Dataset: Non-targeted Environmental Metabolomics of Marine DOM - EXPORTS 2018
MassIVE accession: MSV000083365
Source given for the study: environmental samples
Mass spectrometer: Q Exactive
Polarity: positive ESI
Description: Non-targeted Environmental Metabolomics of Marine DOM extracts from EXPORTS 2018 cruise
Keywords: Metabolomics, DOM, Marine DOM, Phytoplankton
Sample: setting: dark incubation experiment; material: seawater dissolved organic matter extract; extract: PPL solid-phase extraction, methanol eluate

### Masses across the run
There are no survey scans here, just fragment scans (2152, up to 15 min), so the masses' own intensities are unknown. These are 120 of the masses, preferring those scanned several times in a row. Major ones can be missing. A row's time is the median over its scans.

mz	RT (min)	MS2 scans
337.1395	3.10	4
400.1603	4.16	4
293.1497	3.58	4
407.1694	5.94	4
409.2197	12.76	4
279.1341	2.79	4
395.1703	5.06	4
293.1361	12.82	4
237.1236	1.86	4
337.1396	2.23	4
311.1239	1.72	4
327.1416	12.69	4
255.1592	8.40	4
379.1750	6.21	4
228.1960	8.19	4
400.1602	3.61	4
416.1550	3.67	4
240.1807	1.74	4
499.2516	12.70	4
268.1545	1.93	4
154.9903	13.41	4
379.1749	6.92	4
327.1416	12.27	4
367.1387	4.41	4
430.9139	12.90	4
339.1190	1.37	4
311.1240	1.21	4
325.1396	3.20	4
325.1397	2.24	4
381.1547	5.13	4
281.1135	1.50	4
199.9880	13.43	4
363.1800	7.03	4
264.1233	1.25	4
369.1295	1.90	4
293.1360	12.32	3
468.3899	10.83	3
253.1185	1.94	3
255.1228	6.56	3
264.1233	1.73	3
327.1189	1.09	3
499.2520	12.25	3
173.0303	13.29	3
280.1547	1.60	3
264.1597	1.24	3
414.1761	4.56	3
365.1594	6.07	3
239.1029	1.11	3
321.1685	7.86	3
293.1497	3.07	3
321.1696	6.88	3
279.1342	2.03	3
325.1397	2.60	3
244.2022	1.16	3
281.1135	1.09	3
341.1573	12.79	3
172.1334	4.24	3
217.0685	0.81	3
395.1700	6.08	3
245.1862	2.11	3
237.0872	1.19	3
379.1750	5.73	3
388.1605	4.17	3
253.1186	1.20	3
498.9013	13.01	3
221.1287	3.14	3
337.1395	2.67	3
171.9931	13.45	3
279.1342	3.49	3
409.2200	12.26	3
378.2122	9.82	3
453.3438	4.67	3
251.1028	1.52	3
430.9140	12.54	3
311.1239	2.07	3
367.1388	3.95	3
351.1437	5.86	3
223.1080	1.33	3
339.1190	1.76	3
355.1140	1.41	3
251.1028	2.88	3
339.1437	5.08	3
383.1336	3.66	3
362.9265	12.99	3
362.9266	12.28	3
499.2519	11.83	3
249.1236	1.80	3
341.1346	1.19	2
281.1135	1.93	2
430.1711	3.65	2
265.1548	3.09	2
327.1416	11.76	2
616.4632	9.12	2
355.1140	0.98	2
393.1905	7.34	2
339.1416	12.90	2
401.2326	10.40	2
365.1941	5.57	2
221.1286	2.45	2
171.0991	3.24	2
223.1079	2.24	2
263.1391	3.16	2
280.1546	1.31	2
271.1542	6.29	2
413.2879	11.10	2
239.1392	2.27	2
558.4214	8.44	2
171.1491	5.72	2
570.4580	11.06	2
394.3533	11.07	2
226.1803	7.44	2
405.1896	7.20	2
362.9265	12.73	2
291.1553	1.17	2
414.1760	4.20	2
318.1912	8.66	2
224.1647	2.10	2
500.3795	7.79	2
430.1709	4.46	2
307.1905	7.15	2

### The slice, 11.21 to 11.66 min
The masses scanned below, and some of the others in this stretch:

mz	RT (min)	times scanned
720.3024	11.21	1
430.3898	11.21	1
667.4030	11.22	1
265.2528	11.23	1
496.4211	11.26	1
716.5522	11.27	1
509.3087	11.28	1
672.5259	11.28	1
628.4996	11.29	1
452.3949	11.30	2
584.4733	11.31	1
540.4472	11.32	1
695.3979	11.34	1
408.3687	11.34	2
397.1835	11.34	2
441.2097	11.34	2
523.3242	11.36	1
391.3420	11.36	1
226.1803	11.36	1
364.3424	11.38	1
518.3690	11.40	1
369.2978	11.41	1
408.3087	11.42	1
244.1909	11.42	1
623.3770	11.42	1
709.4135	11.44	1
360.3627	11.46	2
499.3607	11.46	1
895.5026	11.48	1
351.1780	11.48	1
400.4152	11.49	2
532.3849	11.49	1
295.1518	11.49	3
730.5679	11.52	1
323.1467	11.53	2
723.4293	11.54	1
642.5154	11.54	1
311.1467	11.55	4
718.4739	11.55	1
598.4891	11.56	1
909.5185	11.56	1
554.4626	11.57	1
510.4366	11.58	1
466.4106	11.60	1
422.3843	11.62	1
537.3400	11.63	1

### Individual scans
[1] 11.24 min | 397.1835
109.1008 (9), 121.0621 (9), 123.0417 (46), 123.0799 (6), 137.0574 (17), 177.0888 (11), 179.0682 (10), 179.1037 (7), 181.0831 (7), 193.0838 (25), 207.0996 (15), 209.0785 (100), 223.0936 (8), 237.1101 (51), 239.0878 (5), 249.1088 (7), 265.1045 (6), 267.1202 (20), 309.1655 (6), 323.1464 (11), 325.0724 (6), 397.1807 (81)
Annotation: Ranked ion formulas (unconfirmed): C18H30NaO8+ 0.31. Low-mass fragments fit 109.1008 C8H13+.

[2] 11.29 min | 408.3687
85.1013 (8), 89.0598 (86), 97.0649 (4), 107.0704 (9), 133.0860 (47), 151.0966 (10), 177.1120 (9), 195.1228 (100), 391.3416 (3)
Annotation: Fragment formulas: 195.1228 C8H19O5+, 151.0966 C6H15O4+. [M+NH4]+ of C22H46O5; a weak lead is 2-[2-[2-(2-tetradecoxyethoxy)ethoxy]ethoxy]ethanol, CCCCCCCCCCCCCCOCCOCCOCCOCCO or something close to it. Class: Organooxygen compounds.

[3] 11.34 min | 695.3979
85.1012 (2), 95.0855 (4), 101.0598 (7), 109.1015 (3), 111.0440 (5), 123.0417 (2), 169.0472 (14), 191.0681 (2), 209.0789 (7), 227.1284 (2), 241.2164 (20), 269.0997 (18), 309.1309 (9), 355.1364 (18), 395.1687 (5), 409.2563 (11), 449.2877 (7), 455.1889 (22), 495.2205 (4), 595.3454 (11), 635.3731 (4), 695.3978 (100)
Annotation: Ranked ion formulas (unconfirmed): C35H60NaO12+ 0.35. Low-mass fragments fit 111.0440 C6H7O2+, 109.1015 C8H13+, 101.0598 C5H9O2+, 95.0855 C7H11+, 85.1012 C6H13+.

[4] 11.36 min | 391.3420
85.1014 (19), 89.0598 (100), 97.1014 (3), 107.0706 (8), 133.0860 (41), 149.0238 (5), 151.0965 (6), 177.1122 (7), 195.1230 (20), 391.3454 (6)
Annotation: Appears at about the same time as scan 2, and the two masses fit one molecule, C22H46O5, as [M+NH4]+ there and [M+H]+ here. Likely 2-[2-[2-(2-tetradecoxyethoxy)ethoxy]ethoxy]ethanol, CCCCCCCCCCCCCCOCCOCCOCCOCCO or a close isomer (C22H46O5, [M+H]+).

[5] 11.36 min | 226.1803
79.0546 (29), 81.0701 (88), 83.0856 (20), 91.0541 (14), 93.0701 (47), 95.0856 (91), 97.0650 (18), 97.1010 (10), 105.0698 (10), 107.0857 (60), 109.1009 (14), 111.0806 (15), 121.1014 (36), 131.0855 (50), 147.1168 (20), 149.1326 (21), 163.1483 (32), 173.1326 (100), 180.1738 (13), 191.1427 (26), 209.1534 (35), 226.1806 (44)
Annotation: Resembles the [M+H-H2O]+ spectrum of Brassylic acid (O=C(O)CCCCCCCCCCCC(=O)O, m/z 227.1642); the precursor differs by +HN -O. That gives C13H24NO2+. Likely change: O replaced by NH (such as acid to amide). The link is tentative.

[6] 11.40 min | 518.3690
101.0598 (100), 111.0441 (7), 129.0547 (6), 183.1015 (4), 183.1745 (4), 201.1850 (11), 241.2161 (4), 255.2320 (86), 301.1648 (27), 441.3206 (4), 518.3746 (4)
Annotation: Likely formula C27H48O8 ([M+NH4]+, ion C27H52NO8+). Another ion of the same compound would help confirm this.

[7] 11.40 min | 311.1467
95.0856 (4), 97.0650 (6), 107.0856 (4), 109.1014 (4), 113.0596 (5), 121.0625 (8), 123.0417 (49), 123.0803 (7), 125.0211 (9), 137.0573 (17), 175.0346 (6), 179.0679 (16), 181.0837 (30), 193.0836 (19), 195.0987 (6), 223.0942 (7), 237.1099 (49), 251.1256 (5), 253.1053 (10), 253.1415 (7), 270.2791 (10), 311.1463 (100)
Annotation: Fragments: 237.1099 C11H18NaO4+, 123.0417 C5H8NaO2+. Likely formula C14H24O6 ([M+Na]+, ion C14H24NaO6+).

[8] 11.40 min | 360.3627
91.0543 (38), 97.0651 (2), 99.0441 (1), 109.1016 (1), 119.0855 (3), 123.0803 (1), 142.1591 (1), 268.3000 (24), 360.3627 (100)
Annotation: Fragment formulas: 268.3000 C18H38N+, 119.0855 C9H11+, 91.0543 C7H7+. Cetalkonium, CCCCCCCCCCCCCCCC[N+](C)(C)Cc1ccccc1 or a close isomer (C25H46N, [M]+). Class: Benzene and substituted derivatives.

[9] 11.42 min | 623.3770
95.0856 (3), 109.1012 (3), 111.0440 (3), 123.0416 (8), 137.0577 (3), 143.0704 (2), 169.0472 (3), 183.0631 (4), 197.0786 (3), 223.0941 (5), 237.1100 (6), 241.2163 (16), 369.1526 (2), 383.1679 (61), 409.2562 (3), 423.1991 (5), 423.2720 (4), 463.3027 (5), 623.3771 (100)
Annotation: Fragments: 463.3027 C25H44NaO6+, 423.1991 C20H32NaO8+, 383.1679 C17H28NaO8+, 241.2163 C15H29O2+, 237.1100 C11H18NaO4+, 123.0416 C5H8NaO2+. Best ion formula, uncertain: C32H56NaO10+.

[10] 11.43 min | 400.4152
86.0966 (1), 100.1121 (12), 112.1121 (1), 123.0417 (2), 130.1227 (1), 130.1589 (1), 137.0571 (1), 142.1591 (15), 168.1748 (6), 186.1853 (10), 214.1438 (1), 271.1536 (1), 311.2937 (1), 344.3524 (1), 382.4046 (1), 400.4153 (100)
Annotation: Likely formula C25H53NO2 ([M+H]+, ion C25H54NO2+).

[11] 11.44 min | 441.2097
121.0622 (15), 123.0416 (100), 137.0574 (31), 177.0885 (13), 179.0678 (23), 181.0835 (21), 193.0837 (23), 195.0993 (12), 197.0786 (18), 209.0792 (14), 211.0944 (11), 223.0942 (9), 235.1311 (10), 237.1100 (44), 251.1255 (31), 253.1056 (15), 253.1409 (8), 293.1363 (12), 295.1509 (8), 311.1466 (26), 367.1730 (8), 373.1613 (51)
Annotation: Likely formula C20H34O9 ([M+Na]+, ion C20H34NaO9+).

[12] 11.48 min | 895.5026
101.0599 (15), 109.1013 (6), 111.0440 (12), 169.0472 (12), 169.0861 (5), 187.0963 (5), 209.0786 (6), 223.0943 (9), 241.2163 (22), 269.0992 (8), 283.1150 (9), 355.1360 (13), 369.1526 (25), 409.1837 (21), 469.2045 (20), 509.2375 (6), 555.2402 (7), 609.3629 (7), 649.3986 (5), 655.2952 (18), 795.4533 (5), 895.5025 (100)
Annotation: Best ion formula, uncertain: C45H76NaO16+.

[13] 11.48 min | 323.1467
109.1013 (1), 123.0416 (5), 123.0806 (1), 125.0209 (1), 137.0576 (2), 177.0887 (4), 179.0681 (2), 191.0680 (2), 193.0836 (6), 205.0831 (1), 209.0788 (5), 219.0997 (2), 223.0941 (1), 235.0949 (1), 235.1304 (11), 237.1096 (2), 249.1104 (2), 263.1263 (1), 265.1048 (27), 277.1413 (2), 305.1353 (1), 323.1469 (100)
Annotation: Likely formula C15H24O6 ([M+Na]+, ion C15H24NaO6+).

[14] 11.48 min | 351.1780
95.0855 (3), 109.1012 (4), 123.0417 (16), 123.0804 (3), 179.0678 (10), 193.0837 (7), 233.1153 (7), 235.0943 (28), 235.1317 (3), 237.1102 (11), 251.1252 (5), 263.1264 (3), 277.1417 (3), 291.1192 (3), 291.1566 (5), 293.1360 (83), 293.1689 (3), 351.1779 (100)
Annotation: Likely formula C17H28O6 ([M+Na]+, ion C17H28NaO6+).

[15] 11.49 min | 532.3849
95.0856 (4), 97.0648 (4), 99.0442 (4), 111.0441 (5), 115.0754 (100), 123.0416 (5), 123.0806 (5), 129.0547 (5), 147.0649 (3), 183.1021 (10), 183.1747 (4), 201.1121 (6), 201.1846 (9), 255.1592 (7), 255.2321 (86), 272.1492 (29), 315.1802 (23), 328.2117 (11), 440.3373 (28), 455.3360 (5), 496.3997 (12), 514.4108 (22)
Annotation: Fragment formulas: 440.3373 C25H46NO5+, 272.1492 C13H22NO5+, 255.2321 C16H31O2+, 115.0754 C6H11O2+. Ion formula C28H54NO8+; adduct and structure open.

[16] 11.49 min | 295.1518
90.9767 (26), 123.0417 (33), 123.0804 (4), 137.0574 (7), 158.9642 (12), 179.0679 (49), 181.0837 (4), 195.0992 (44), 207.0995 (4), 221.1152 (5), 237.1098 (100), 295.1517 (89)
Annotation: Best ion formula, uncertain: C14H24NaO5+.

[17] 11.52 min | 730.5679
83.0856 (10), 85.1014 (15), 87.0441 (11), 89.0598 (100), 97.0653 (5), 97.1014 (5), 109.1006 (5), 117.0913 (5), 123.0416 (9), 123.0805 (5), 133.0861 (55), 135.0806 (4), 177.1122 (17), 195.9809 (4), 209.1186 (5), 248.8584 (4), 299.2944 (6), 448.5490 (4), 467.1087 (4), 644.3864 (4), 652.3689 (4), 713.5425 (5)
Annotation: Assigned ions: 133.0861 C6H13O3+, 89.0598 C4H9O2+. [M+NH4]+ of C37H76O12; a weak lead is CCCCCCCCCCCCCCCOCCOCCOCCOCCOCCOCCOCCOCCOCCOCCOCCO or something close to it. Class: Organooxygen compounds.
Possible structures for C37H76O12 [M+NH4]+ (probability):
CCCCCCCCCCCCCCCOCCOCCOCCOCCOCCOCCOCCOCCOCCOCCOCCO: 41%
something else: 59%

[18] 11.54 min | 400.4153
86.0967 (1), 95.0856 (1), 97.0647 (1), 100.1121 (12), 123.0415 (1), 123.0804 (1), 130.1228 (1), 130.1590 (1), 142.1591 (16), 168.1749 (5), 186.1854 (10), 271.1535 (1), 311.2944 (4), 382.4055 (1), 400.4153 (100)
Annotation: Likely formula C25H53NO2 ([M+H]+, ion C25H54NO2+).

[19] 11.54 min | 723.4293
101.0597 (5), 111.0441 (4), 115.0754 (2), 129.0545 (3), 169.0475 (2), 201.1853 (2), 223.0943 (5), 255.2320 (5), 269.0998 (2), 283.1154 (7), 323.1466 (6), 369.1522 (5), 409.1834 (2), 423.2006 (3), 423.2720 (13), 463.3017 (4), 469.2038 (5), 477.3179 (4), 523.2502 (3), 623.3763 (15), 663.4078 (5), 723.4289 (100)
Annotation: Best ion formula, uncertain: C37H64NaO12+. Another ion of the same compound would help confirm this.

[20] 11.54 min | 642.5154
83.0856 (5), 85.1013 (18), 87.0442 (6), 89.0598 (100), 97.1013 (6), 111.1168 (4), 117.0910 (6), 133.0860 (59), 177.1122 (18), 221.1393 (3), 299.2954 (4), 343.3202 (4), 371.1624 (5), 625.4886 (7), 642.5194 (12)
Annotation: Fragment formulas: 625.4886 C33H69O10+, 177.1122 C8H17O4+, 133.0860 C6H13O3+, 97.1013 C7H13+, 89.0598 C4H9O2+, 85.1013 C6H13+. [M+NH4]+ of C33H68O10; a weak lead is CCCCCCCCCCCCCCCOCCOCCOCCOCCOCCOCCOCCOCCOCCO or something close to it. Class: Organooxygen compounds.

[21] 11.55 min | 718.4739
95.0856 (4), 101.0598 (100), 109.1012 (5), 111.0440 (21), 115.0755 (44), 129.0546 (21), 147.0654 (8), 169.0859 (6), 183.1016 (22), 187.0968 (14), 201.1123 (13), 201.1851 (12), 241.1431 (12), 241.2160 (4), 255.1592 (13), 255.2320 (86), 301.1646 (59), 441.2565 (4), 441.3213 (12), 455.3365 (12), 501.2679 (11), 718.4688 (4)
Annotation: Likely formula C37H64O12 ([M+NH4]+, ion C37H68NO12+).

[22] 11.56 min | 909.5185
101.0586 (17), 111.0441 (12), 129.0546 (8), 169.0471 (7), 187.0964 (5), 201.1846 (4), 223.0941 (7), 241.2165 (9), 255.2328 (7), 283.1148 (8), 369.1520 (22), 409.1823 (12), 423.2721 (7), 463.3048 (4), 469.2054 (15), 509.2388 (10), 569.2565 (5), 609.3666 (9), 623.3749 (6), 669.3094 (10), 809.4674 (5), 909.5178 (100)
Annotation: Low-mass fragments fit 129.0546 C6H9O3+, 111.0441 C6H7O2+.

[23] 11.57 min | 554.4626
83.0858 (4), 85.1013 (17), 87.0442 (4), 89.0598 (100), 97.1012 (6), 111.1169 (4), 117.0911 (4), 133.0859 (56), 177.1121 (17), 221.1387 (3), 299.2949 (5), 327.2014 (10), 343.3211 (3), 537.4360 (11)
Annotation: Fragment formulas: 537.4360 C29H61O8+, 327.2014 C14H31O8+, 85.1013 C6H13+. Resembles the [M+NH4]+ spectrum of Polidocanol (CCCCCCCCCCCCOCCOCCOCCOCCOCCOCCOCCOCCOCCO, m/z 600.4681); the precursor differs by -CH2O2. Ion C29H64NO8+, neutral C29H60O8. The formula is firmer than the structure.

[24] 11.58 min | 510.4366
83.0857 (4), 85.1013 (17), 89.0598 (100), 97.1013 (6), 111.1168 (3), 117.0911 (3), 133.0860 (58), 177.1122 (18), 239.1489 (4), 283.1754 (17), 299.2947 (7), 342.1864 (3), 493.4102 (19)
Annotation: Fragments: 493.4102 C27H57O7+, 283.1754 C12H27O7+, 97.1013 C7H13+, 85.1013 C6H13+. [M+NH4]+ of C27H56O7; a weak lead is CCCCCCCCCCCCCCCOCCOCCOCCOCCOCCOCCO or something close to it.

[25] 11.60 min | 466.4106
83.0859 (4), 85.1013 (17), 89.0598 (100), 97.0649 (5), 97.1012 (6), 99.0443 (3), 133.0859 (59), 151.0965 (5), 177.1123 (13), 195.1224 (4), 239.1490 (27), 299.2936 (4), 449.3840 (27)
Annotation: Assigned product ions: 449.3840 C25H53O6+, 239.1490 C10H23O6+, 85.1013 C6H13+. [M+NH4]+ of C25H52O6; a weak lead is CCCCCCCCCCCCCCCOCCOCCOCCOCCOCCO or something close to it. Class: Organooxygen compounds.

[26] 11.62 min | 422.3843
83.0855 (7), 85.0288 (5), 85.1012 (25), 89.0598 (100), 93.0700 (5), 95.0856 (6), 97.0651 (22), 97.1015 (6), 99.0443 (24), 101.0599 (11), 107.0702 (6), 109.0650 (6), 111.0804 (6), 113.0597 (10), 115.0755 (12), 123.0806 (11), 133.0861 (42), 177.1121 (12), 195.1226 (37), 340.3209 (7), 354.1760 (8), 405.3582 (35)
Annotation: Peaks explained: 405.3582 C23H49O5+, 195.1226 C8H19O5+. [M+NH4]+ of C23H48O5; a weak lead is 2-[2-[2-(2-pentadecoxyethoxy)ethoxy]ethoxy]ethanol, CCCCCCCCCCCCCCCOCCOCCOCCOCCO or something close to it. Class: Organooxygen compounds.

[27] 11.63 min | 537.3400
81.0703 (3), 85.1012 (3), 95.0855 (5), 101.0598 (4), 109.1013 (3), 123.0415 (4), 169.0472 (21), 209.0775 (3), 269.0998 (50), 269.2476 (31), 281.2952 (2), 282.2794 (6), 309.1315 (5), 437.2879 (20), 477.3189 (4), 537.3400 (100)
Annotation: Best ion formula, uncertain: C28H50NaO8+.

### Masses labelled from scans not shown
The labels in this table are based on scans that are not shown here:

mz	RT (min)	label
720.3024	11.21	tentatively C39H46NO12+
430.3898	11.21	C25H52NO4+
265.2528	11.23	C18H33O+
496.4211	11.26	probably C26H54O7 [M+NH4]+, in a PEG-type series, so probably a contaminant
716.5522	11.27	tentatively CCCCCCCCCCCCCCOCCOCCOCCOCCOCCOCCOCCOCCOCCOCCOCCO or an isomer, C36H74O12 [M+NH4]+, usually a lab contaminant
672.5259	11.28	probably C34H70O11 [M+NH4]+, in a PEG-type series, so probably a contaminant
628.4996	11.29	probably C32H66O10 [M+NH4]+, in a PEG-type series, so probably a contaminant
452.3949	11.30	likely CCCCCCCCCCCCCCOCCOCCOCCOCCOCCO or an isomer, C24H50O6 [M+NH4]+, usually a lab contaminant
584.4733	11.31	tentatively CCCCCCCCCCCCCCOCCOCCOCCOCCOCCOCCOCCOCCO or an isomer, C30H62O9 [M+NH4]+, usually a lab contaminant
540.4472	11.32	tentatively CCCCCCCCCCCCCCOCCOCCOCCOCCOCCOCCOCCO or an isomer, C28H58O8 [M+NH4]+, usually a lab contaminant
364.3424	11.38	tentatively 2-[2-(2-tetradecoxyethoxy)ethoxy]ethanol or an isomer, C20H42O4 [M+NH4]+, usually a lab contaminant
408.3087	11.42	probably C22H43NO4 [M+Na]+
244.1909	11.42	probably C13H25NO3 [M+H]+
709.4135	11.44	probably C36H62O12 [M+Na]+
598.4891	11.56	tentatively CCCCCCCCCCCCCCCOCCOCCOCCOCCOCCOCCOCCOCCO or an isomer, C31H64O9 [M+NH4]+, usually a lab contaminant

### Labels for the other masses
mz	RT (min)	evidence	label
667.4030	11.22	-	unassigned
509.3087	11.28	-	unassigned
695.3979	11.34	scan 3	unassigned
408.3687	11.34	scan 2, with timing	probably [M+NH4]+ of the molecule that gives 391.3420 (C22H46O5), usually a lab contaminant
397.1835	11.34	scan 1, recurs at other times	unassigned (perhaps background, or a peak's tail)
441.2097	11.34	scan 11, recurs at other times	probably C20H34O9 [M+Na]+ (perhaps background, or a peak's tail)
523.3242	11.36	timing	probably [M+Na]+ of the molecule that gives 518.3690 (C27H48O8)
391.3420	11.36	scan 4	likely 2-[2-[2-(2-tetradecoxyethoxy)ethoxy]ethoxy]ethanol or an isomer, C22H46O5 [M+H]+, usually a lab contaminant
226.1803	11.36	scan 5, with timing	probably [M+H-H2O]+ of the molecule that gives 244.1909 (C13H25NO3)
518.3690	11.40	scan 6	probably C27H48O8 [M+NH4]+
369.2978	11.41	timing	probably [M+Na]+ of the molecule that gives 364.3424 (tentatively 2-[2-(2-tetradecoxyethoxy)ethoxy]ethanol or an isomer), usually a lab contaminant
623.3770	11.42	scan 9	tentatively C32H56NaO10+
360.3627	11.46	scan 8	Cetalkonium or an isomer, C25H46N [M]+, usually a lab contaminant
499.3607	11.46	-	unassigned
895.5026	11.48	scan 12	tentatively C45H76NaO16+
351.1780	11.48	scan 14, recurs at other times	probably C17H28O6 [M+Na]+ (perhaps background, or a peak's tail)
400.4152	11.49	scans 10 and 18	probably C25H53NO2 [M+H]+
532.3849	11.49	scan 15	C28H54NO8+
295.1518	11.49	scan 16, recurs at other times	tentatively C14H24NaO5+ (perhaps background, or a peak's tail)
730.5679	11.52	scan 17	tentatively CCCCCCCCCCCCCCCOCCOCCOCCOCCOCCOCCOCCOCCOCCOCCOCCO or an isomer, C37H76O12 [M+NH4]+, usually a lab contaminant
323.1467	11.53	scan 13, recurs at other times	probably C15H24O6 [M+Na]+ (perhaps background, or a peak's tail)
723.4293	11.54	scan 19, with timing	probably [M+Na]+ of the molecule that gives 718.4739 (C37H64O12)
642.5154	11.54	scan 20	tentatively CCCCCCCCCCCCCCCOCCOCCOCCOCCOCCOCCOCCOCCOCCO or an isomer, C33H68O10 [M+NH4]+, usually a lab contaminant
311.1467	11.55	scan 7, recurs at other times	probably C14H24O6 [M+Na]+ (perhaps background, or a peak's tail)
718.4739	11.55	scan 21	probably C37H64O12 [M+NH4]+
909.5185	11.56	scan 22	unassigned
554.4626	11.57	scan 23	probably C29H60O8 [M+NH4]+, in a PEG-type series, so probably a contaminant
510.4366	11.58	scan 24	tentatively CCCCCCCCCCCCCCCOCCOCCOCCOCCOCCOCCO or an isomer, C27H56O7 [M+NH4]+, usually a lab contaminant
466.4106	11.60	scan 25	tentatively CCCCCCCCCCCCCCCOCCOCCOCCOCCOCCO or an isomer, C25H52O6 [M+NH4]+, usually a lab contaminant
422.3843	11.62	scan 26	tentatively 2-[2-[2-(2-pentadecoxyethoxy)ethoxy]ethoxy]ethanol or an isomer, C23H48O5 [M+NH4]+, usually a lab contaminant
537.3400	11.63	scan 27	tentatively C28H50NaO8+

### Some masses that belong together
- At 11.36 min, 2 masses probably come from one molecule, likely 2-[2-[2-(2-tetradecoxyethoxy)ethoxy]ethoxy]ethanol or an isomer (C22H46O5), usually a lab contaminant: 391.3420 [M+H]+ and 408.3687 [M+NH4]+.
- At 11.38 min, 2 masses probably come from one molecule, tentatively 2-[2-(2-tetradecoxyethoxy)ethoxy]ethanol or an isomer (C20H42O4), usually a lab contaminant: 364.3424 [M+NH4]+ and 369.2978 [M+Na]+.
- At 11.40 min, 2 masses probably come from one molecule, C27H48O8: 518.3690 [M+NH4]+ and 523.3242 [M+Na]+.
- At 11.42 min, 2 masses probably come from one molecule, C13H25NO3: 244.1909 [M+H]+ and 226.1803 [M+H-H2O]+.
- At 11.55 min, 2 masses probably come from one molecule, C37H64O12: 718.4739 [M+NH4]+ and 723.4293 [M+Na]+.